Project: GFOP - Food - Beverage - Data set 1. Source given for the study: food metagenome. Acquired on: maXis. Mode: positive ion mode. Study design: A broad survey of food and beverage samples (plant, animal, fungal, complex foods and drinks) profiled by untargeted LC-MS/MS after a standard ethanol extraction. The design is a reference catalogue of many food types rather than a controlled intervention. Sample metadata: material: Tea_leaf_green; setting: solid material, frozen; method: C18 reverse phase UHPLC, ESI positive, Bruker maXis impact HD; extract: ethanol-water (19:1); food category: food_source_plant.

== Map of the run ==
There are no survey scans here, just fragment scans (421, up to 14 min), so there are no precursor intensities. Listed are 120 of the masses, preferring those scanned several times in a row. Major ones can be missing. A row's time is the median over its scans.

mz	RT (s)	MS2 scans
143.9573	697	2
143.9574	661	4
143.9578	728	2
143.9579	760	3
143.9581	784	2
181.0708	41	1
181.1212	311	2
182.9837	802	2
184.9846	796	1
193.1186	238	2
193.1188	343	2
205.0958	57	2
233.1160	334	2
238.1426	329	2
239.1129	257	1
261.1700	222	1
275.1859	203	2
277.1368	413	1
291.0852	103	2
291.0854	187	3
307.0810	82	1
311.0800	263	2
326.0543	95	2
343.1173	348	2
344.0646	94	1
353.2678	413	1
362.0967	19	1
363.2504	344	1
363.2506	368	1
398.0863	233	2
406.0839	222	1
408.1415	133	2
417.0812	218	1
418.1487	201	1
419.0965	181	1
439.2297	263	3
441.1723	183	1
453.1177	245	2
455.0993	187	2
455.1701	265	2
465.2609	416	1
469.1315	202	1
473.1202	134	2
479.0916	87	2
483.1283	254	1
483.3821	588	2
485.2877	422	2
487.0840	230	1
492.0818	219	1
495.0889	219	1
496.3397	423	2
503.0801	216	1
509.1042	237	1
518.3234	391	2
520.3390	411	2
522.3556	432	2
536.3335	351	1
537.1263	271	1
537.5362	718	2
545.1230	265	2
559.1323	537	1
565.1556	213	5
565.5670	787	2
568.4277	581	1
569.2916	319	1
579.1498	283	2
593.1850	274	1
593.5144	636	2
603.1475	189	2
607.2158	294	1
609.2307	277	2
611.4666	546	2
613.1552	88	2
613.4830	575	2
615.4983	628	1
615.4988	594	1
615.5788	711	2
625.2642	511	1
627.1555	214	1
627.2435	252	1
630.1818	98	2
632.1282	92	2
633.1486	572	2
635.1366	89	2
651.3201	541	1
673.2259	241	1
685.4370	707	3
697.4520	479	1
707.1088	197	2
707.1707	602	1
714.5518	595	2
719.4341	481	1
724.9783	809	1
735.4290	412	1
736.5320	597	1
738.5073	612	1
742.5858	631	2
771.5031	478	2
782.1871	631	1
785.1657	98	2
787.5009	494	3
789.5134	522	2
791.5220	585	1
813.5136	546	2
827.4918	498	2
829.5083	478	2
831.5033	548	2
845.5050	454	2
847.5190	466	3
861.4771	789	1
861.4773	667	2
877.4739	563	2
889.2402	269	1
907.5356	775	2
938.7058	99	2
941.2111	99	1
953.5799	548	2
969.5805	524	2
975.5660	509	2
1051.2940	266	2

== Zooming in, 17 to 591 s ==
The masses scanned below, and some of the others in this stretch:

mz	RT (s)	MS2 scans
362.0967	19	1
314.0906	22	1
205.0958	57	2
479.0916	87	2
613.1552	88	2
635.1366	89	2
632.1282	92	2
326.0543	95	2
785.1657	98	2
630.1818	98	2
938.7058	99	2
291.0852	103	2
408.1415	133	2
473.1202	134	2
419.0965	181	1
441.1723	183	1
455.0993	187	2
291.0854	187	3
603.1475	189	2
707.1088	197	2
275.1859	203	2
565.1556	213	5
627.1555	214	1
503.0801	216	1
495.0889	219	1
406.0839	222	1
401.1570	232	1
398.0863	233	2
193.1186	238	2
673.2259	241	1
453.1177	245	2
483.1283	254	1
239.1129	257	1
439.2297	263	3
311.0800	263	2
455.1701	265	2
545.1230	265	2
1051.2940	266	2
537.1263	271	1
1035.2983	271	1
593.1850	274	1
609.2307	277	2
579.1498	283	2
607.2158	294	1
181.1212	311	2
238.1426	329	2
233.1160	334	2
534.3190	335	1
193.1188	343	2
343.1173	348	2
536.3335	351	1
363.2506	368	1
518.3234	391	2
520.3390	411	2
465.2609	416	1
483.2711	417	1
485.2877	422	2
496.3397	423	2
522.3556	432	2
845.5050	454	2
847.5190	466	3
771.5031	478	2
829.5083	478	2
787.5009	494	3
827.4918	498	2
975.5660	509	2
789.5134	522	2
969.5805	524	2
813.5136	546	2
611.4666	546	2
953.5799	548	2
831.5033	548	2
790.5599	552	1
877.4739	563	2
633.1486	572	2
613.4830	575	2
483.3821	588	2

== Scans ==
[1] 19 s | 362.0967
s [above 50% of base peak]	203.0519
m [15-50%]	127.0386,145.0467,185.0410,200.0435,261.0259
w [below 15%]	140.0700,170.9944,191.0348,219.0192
Neutral losses: C6H10O5 to 200.0435. Formula: undetermined. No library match.

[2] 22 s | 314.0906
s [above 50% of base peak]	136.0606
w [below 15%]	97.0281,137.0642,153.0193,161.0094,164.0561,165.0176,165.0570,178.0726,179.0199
[M+H]+ of C11H15N5O4S; best candidate, uncertain: 5'-Deoxy-5'-(methylsulfinyl)adenosine, C[S+]([O-])CC1OC(n2cnc3c(N)ncnc32)C(O)C1O.
Candidates for C11H15N5O4S [M+H]+, with the chance of each:
0.70 5'-Deoxy-5'-(methylsulfinyl)adenosine, C[S+]([O-])CC1OC(n2cnc3c(N)ncnc32)C(O)C1O
0.30 none of these
Peak formulas, by exact mass:
m/z 97.0281 C5H5O2+
m/z 164.0561 C6H6N5O+
m/z 165.0176 C8H5O4+

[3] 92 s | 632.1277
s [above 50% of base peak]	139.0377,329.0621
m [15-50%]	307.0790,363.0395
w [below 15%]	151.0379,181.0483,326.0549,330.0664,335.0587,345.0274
Formula candidates: C28H26NO16+ 0.10. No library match.

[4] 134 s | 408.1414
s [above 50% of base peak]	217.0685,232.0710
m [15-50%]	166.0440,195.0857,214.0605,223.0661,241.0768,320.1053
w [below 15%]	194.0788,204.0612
Formula candidates: C19H26N3O3S2+ 0.10. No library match.

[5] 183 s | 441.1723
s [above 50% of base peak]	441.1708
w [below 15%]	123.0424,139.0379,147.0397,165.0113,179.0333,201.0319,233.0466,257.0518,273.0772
Ion C19H30NaO10+, likely [M+Na]+ of C19H30O10; structure open. A better scan would help confirm this.
Candidates for C19H30O10 [M+Na]+, with the chance of each:
0.16 OC1COC(OCC2OC(OC=C3CCC4CC3C4)C(O)C(O)C2O)C(O)C1O
0.84 none of these
Peak formulas, by exact mass:
m/z 139.0379 C7H7O3+
m/z 147.0397 C7H8NaO2+
m/z 179.0333 C9H7O4+
m/z 441.1708 C19H30NaO10+ (precursor)

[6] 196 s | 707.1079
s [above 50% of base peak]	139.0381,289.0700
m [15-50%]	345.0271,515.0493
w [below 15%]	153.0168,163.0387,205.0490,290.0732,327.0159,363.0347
Formula candidates: C30H27O20+ 0.48. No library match.

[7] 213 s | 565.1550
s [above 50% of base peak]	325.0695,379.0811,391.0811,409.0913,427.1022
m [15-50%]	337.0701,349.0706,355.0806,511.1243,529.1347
Composition C26H29O14+; not identified further.
Peak formulas, by exact mass:
m/z 325.0695 C18H13O6+
m/z 337.0701 C19H13O6+
m/z 355.0806 C19H15O7+
m/z 511.1243 C26H23O11+ loss of 3 H2O
m/z 529.1347 C26H25O12+ loss of 2 H2O

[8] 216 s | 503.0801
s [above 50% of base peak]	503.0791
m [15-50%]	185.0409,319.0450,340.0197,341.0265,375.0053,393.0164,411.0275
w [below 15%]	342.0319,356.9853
[M+Na]+ of C21H20O13; probably Myricetin-3-O-galactoside, O=c1c(OC2OC(CO)C(O)C(O)C2O)c(-c2cc(O)c(O)c(O)c2)oc2cc(O)cc(O)c12 or a near isomer.
Peak formulas, by exact mass:
m/z 185.0409 C6H10NaO5+
m/z 319.0450 C15H11O8+
m/z 411.0275 C18H12NaO10+ loss of C3H8O3
m/z 503.0791 C21H20NaO13+ (precursor)

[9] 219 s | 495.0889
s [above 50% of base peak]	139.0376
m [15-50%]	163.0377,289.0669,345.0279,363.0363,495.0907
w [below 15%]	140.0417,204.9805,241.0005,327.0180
Formula candidates: C21H23N2O8S2+ 0.08. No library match.

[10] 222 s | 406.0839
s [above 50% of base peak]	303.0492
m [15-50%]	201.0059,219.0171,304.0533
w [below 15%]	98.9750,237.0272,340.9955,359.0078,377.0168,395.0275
Formula candidates: C12H24NO10S2+ 0.22. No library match.

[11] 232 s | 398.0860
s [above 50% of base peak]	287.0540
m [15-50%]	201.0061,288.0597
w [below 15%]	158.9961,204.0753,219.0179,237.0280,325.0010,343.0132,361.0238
Formula candidates: C17H20NO8S+ 0.17. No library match.

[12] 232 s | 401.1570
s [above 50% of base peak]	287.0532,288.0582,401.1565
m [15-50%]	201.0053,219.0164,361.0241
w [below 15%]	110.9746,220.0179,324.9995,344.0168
Best ion formula, uncertain: C20H26NaO7+. A better scan would help confirm this.
Peak formulas, by exact mass:
m/z 287.0532 C13H12NaO6+
m/z 401.1565 C20H26NaO7+ (precursor)

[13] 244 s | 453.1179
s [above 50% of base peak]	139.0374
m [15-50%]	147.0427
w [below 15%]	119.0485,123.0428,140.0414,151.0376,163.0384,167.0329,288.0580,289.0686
Tentatively Epigallocatechin 3-O-p-coumarate, O=C(C=Cc1ccc(O)cc1)OC1Cc2c(O)cc(O)cc2OC1c1cc(O)c(O)c(O)c1 or a related isomer (C24H20O9, [M+H]+).
Candidates for C24H20O9 [M+H]+, with the chance of each:
0.38 Epigallocatechin 3-O-p-coumarate, O=C(C=Cc1ccc(O)cc1)OC1Cc2c(O)cc(O)cc2OC1c1cc(O)c(O)c(O)c1
0.62 none of these
Peak formulas, by exact mass:
m/z 123.0428 C7H7O2+
m/z 139.0374 C7H7O3+
m/z 147.0427 C9H7O2+
m/z 151.0376 C8H7O3+
m/z 163.0384 C9H7O3+
m/z 167.0329 C8H7O4+
m/z 289.0686 C15H13O6+

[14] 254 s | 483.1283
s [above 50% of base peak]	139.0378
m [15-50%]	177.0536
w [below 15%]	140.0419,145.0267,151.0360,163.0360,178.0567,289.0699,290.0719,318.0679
Tentatively Epigallocatechin-3-O-ferulate, COc1cc(C=CC(=O)OC2Cc3c(O)cc(O)cc3OC2c2cc(O)c(O)c(O)c2)ccc1O or a related isomer (C25H22O10, [M+H]+). Class: Flavonoids.
Candidates for C25H22O10 [M+H]+, with the chance of each:
0.36 Epigallocatechin-3-O-ferulate, COc1cc(C=CC(=O)OC2Cc3c(O)cc(O)cc3OC2c2cc(O)c(O)c(O)c2)ccc1O
0.64 none of these
Peak formulas, by exact mass:
m/z 139.0378 C7H7O3+
m/z 145.0267 C9H5O2+
m/z 177.0536 C10H9O3+
m/z 289.0699 C15H13O6+

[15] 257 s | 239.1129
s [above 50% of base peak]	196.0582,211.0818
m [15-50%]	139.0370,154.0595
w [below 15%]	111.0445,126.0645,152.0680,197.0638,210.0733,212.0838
[M+H]+ of C10H14N4O3; best candidate, uncertain: 8-Ethoxycaffeine, CCOc1nc2c(c(=O)n(C)c(=O)n2C)n1C.
Candidates for C10H14N4O3 [M+H]+, with the chance of each:
0.69 8-Ethoxycaffeine, CCOc1nc2c(c(=O)n(C)c(=O)n2C)n1C
0.31 none of these
Peak formulas, by exact mass:
m/z 126.0645 C5H8N3O+
m/z 154.0595 C6H8N3O2+ loss of C4H7NO
m/z 211.0818 C8H11N4O3+ loss of C2H4

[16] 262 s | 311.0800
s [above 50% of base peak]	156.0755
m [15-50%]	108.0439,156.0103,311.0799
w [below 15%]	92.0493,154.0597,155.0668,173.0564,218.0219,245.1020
[M+H]+ of C12H14N4O4S, probably Sulfadimethoxine, COc1cc(NS(=O)(=O)c2ccc(N)cc2)nc(OC)n1.
Candidates for C12H14N4O4S [M+H]+, with the chance of each:
0.79 Sulfadimethoxine, COc1cc(NS(=O)(=O)c2ccc(N)cc2)nc(OC)n1
0.09 sulphamoprine, COc1cc(OC)nc(NS(=O)(=O)c2ccc(N)cc2)n1
0.05 Sulfadoxine, COc1ncnc(NS(=O)(=O)c2ccc(N)cc2)c1OC
0.07 none of these
Peak formulas, by exact mass:
m/z 92.0493 C6H6N+ from *c1ccc(N)cc1
m/z 108.0439 C6H6NO+
m/z 154.0597 C6H8N3O2+ from *Nc1cc(OC)nc(OC)n1
m/z 156.0103 C6H6NO2S+ from *S(=O)(=O)c1ccc(N)cc1
m/z 156.0755 C6H10N3O2+ from *Nc1cc(OC)nc(OC)n1
m/z 173.0564 C6H9N2O4+
m/z 218.0219 C6H8N3O4S+ from *S(=O)(=O)Nc1cc(OC)nc(OC)n1
m/z 245.1020 C12H13N4O2+ loss of H2O2S
m/z 311.0799 C12H15N4O4S+ (precursor)

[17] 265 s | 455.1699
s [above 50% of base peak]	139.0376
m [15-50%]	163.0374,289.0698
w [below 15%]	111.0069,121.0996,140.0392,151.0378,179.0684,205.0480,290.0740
Best ion formula, uncertain: C25H27O8+.
Peak formulas, by exact mass:
m/z 121.0996 C9H13+
m/z 139.0376 C7H7O3+
m/z 151.0378 C8H7O3+
m/z 163.0374 C9H7O3+
m/z 205.0480 C11H9O4+
m/z 289.0698 C15H13O6+

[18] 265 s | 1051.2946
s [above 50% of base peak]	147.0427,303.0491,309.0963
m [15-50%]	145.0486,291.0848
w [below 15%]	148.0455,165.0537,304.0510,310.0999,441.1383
Ion C47H55O27+, likely [M+H]+ of C47H54O27; structure open.
Candidates for C47H54O27 [M+H]+, with the chance of each:
0.11 Camelliquercetiside A, CC1OC(OCC2OC(Oc3c(-c4ccc(O)c(O)c4)oc4cc(O)cc(O)c4c3=O)C(OC(=O)C=Cc3ccc(O)cc3)C(OC3OCC(O)C(O)C3O)C2O)C(O)C(OC2OC(CO)C(O)C(O)C2O)C1O
0.89 none of these
Peak formulas, by exact mass:
m/z 145.0486 C6H9O4+
m/z 147.0427 C9H7O2+
m/z 165.0537 C9H9O3+
m/z 291.0848 C15H15O6+
m/z 303.0491 C15H11O7+
m/z 309.0963 C15H17O7+
m/z 441.1383 C20H25O11+

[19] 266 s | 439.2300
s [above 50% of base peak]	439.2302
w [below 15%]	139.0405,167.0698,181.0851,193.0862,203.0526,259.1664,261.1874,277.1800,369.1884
Ion C21H36NaO8+, likely [M+Na]+ of C21H36O8; structure open.
Peak formulas, by exact mass:
m/z 167.0698 C9H11O3+
m/z 181.0851 C10H13O3+
m/z 193.0862 C11H13O3+
m/z 259.1664 C15H24NaO2+
m/z 277.1800 C17H25O3+
m/z 439.2302 C21H36NaO8+ (precursor)

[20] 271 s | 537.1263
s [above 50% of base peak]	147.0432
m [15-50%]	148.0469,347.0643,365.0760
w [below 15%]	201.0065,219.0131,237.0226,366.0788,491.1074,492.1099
Best ion formula, uncertain: C24H25O14+. A better scan would help confirm this.
Peak formulas, by exact mass:
m/z 147.0432 C9H7O2+
m/z 219.0131 C7H7O8+
m/z 237.0226 C7H9O9+

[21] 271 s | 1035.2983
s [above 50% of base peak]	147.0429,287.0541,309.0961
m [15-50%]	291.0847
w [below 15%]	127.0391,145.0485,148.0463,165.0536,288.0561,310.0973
Tentatively CC1OC(OCC2OC(Oc3c(-c4ccc(O)cc4)oc4cc(O)cc(O)c4c3=O)C(OC(=O)C=Cc3ccc(O)cc3)C(OC3OCC(O)C(O)C3O)C2O)C(O)C(OC2OC(CO)C(O)C(O)C2O)C1O or a related isomer (C47H54O26, [M+H]+).
Candidates for C47H54O26 [M+H]+, with the chance of each:
0.40 CC1OC(OCC2OC(Oc3c(-c4ccc(O)cc4)oc4cc(O)cc(O)c4c3=O)C(OC(=O)C=Cc3ccc(O)cc3)C(OC3OCC(O)C(O)C3O)C2O)C(O)C(OC2OC(CO)C(O)C(O)C2O)C1O
0.04 CC1OC(OCC2OC(Oc3c(-c4ccc(O)cc4)oc4cc(O)cc(O)c4c3=O)C(OC(=O)C=Cc3ccc(O)cc3)C(OC3OC(CO)C(O)C(O)C3O)C2O)C(O)C(OC2OCC(O)C(O)C2O)C1O (in silico)
0.56 none of these
Peak formulas, by exact mass:
m/z 127.0391 C6H7O3+
m/z 145.0485 C6H9O4+
m/z 147.0429 C9H7O2+
m/z 165.0536 C9H9O3+
m/z 287.0541 C15H11O6+
m/z 291.0847 C15H15O6+
m/z 309.0961 C15H17O7+

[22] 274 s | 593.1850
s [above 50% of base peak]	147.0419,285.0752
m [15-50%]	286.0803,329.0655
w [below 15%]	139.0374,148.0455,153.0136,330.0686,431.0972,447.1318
Composition C28H33O14+; not identified further.
Peak formulas, by exact mass:
m/z 139.0374 C7H7O3+
m/z 147.0419 C9H7O2+
m/z 285.0752 C16H13O5+
m/z 329.0655 C17H13O7+
m/z 431.0972 C21H19O10+

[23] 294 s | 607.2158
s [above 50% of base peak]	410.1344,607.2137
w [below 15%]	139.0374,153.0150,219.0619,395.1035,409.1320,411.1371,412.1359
Ion C31H36NaO11+, likely [M+Na]+ of C31H36O11; structure open. Class: Furanoid lignans.
Candidates for C31H36O11 [M+Na]+, with the chance of each:
0.25 buddlenol B, COc1cc(C(O)C(CO)Oc2c(OC)cc(C3Oc4c(OC)cc(C=CCO)cc4C3CO)cc2OC)ccc1O
0.23 Hedyotol C, COc1cc(C(O)C(CO)Oc2c(OC)cc(C3OCC4C(c5ccc(O)c(OC)c5)OCC34)cc2OC)ccc1O
0.52 none of these
Peak formulas, by exact mass:
m/z 153.0150 C5H6NaO4+
m/z 607.2137 C31H36NaO11+ (precursor)

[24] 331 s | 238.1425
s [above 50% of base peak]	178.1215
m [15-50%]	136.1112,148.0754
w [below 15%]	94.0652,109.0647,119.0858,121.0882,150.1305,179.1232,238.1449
Ion C13H20NO3+, likely [M+H]+ of C13H19NO3; structure open.
Peak formulas, by exact mass:
m/z 94.0652 C6H8N+
m/z 109.0647 C7H9O+
m/z 119.0858 C9H11+
m/z 136.1112 C9H14N+
m/z 148.0754 C9H10NO+ loss of C4H10O2
m/z 178.1215 C11H16NO+ loss of C2H4O2
m/z 238.1449 C13H20NO3+ (precursor)

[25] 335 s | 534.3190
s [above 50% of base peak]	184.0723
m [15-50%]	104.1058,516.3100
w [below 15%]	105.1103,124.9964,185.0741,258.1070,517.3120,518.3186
A weak lead: LPC 18:3;O, C26H48NO8P, [M+H]+.
Peak formulas, by exact mass:
m/z 104.1058 C5H14NO+
m/z 184.0723 C5H15NO4P+
m/z 258.1070 C8H21NO6P+
m/z 516.3100 C26H47NO7P+ loss of H2O

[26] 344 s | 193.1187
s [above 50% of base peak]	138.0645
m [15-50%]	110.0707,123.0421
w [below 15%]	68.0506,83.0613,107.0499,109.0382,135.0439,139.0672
Formula: undetermined. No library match.

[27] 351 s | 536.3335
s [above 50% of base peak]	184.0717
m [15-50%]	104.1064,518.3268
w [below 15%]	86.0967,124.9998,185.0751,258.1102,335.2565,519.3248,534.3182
Ion C26H51NO8P+, likely [M+H]+ of C26H50NO8P; structure open. Class: Glycerophospholipids.
Peak formulas, by exact mass:
m/z 86.0967 C5H12N+
m/z 104.1064 C5H14NO+
m/z 124.9998 C2H6O4P+
m/z 184.0717 C5H15NO4P+

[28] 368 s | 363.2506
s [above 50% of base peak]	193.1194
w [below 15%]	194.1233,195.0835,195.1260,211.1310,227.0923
Composition C20H36NaO4+; not identified further. A better scan would help confirm this.
Peak formulas, by exact mass:
m/z 193.1194 C10H18NaO2+

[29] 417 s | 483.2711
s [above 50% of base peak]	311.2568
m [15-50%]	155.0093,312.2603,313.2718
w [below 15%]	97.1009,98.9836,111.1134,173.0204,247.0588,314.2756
A weak lead: LPG 16:1, C22H43O9P, [M+H]+.
Peak formulas, by exact mass:
m/z 97.1009 C7H13+
m/z 98.9836 H4O4P+
m/z 155.0093 C3H8O5P+
m/z 173.0204 C3H10O6P+
m/z 311.2568 C19H35O3+
m/z 313.2718 C19H37O3+

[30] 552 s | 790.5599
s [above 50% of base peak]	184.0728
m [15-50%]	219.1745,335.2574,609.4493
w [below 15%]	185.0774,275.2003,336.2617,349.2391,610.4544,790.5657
Best ion formula, uncertain: C42H81NO10P+.
Peak formulas, by exact mass:
m/z 184.0728 C5H15NO4P+
m/z 219.1745 C15H23O+
m/z 275.2003 C18H27O2+
m/z 335.2574 C21H35O3+

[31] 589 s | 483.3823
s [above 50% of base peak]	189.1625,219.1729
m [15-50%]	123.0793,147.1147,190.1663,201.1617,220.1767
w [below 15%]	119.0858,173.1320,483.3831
Ion C32H51O3+, likely [M+H]+ of C32H50O3; structure open.
Peak formulas, by exact mass:
m/z 119.0858 C9H11+
m/z 123.0793 C8H11O+
m/z 147.1147 C11H15+
m/z 173.1320 C13H17+
m/z 189.1625 C14H21+
m/z 201.1617 C15H21+
m/z 219.1729 C15H23O+
m/z 483.3831 C32H51O3+ (precursor)

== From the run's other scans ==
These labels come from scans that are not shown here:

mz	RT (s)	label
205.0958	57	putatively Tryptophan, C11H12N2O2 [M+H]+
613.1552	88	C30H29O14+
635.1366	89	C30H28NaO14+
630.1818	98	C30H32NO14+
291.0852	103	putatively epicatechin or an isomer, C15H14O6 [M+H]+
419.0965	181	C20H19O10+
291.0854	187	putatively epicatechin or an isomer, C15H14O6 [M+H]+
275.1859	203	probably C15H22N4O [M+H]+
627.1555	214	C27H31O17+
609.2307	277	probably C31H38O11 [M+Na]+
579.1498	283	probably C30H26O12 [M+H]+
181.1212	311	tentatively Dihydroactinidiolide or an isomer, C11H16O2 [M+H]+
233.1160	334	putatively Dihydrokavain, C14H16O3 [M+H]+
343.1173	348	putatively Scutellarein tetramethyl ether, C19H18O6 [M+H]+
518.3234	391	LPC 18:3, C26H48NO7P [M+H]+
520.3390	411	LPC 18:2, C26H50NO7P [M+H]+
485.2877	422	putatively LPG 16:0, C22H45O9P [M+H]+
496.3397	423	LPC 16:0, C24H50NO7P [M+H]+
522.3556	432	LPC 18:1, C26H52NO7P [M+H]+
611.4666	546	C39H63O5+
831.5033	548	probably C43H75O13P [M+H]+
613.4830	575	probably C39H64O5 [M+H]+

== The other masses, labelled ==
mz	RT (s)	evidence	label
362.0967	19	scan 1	no label
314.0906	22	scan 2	tentatively 5'-Deoxy-5'-(methylsulfinyl)adenosine, C11H15N5O4S [M+H]+
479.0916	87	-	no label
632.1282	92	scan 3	no label
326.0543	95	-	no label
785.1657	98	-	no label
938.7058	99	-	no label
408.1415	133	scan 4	no label
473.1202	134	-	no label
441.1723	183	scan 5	probably C19H30O10 [M+Na]+
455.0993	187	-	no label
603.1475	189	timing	probably [2M+Na]+ of the molecule that gives 291.0854 (putatively epicatechin or an isomer)
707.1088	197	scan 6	no label
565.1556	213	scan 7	C26H29O14+
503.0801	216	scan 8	likely Myricetin-3-O-galactoside or an isomer, C21H20O13 [M+Na]+
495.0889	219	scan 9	no label
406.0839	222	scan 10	no label
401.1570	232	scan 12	tentatively C20H26NaO7+
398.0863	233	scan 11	no label
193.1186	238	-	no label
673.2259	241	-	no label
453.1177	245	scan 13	tentatively Epigallocatechin 3-O-p-coumarate or an isomer, C24H20O9 [M+H]+
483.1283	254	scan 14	tentatively Epigallocatechin-3-O-ferulate or an isomer, C25H22O10 [M+H]+
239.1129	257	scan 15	tentatively 8-Ethoxycaffeine, C10H14N4O3 [M+H]+
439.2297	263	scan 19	probably C21H36O8 [M+Na]+
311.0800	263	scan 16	likely Sulfadimethoxine, C12H14N4O4S [M+H]+, often an added standard
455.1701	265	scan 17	tentatively C25H27O8+
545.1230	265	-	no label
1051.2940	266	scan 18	probably C47H54O27 [M+H]+
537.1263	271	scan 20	tentatively C24H25O14+
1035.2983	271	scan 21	tentatively CC1OC(OCC2OC(Oc3c(-c4ccc(O)cc4)oc4cc(O)cc(O)c4c3=O)C(OC(=O)C=Cc3ccc(O)cc3)C(OC3OCC(O)C(O)C3O)C2O)C(O)C(OC2OC(CO)C(O)C(O)C2O)C1O or an isomer, C47H54O26 [M+H]+
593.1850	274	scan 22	C28H33O14+
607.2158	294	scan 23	probably C31H36O11 [M+Na]+
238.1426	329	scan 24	probably C13H19NO3 [M+H]+
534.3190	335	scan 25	tentatively LPC 18:3;O, C26H48NO8P [M+H]+
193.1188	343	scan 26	no label
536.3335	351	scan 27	probably C26H50NO8P [M+H]+
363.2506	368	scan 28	probably C20H36NaO4+
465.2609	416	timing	probably [M+H-H2O]+ of the molecule that gives 483.2711 (tentatively LPG 16:1)
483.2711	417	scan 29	tentatively LPG 16:1, C22H43O9P [M+H]+
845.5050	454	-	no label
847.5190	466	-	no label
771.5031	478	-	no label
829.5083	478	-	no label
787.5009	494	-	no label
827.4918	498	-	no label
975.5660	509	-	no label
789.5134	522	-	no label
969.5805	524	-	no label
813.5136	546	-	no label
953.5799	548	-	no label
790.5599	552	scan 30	tentatively C42H81NO10P+
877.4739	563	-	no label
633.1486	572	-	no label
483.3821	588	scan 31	probably C32H50O3 [M+H]+

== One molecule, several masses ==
- At 187 s, 2 masses probably come from one molecule, putatively epicatechin or an isomer (C15H14O6): 291.0854 [M+H]+ and 603.1475 [2M+Na]+.
- At 417 s, 2 masses probably come from one molecule, tentatively LPG 16:1 (C22H43O9P): 483.2711 [M+H]+ and 465.2609 [M+H-H2O]+.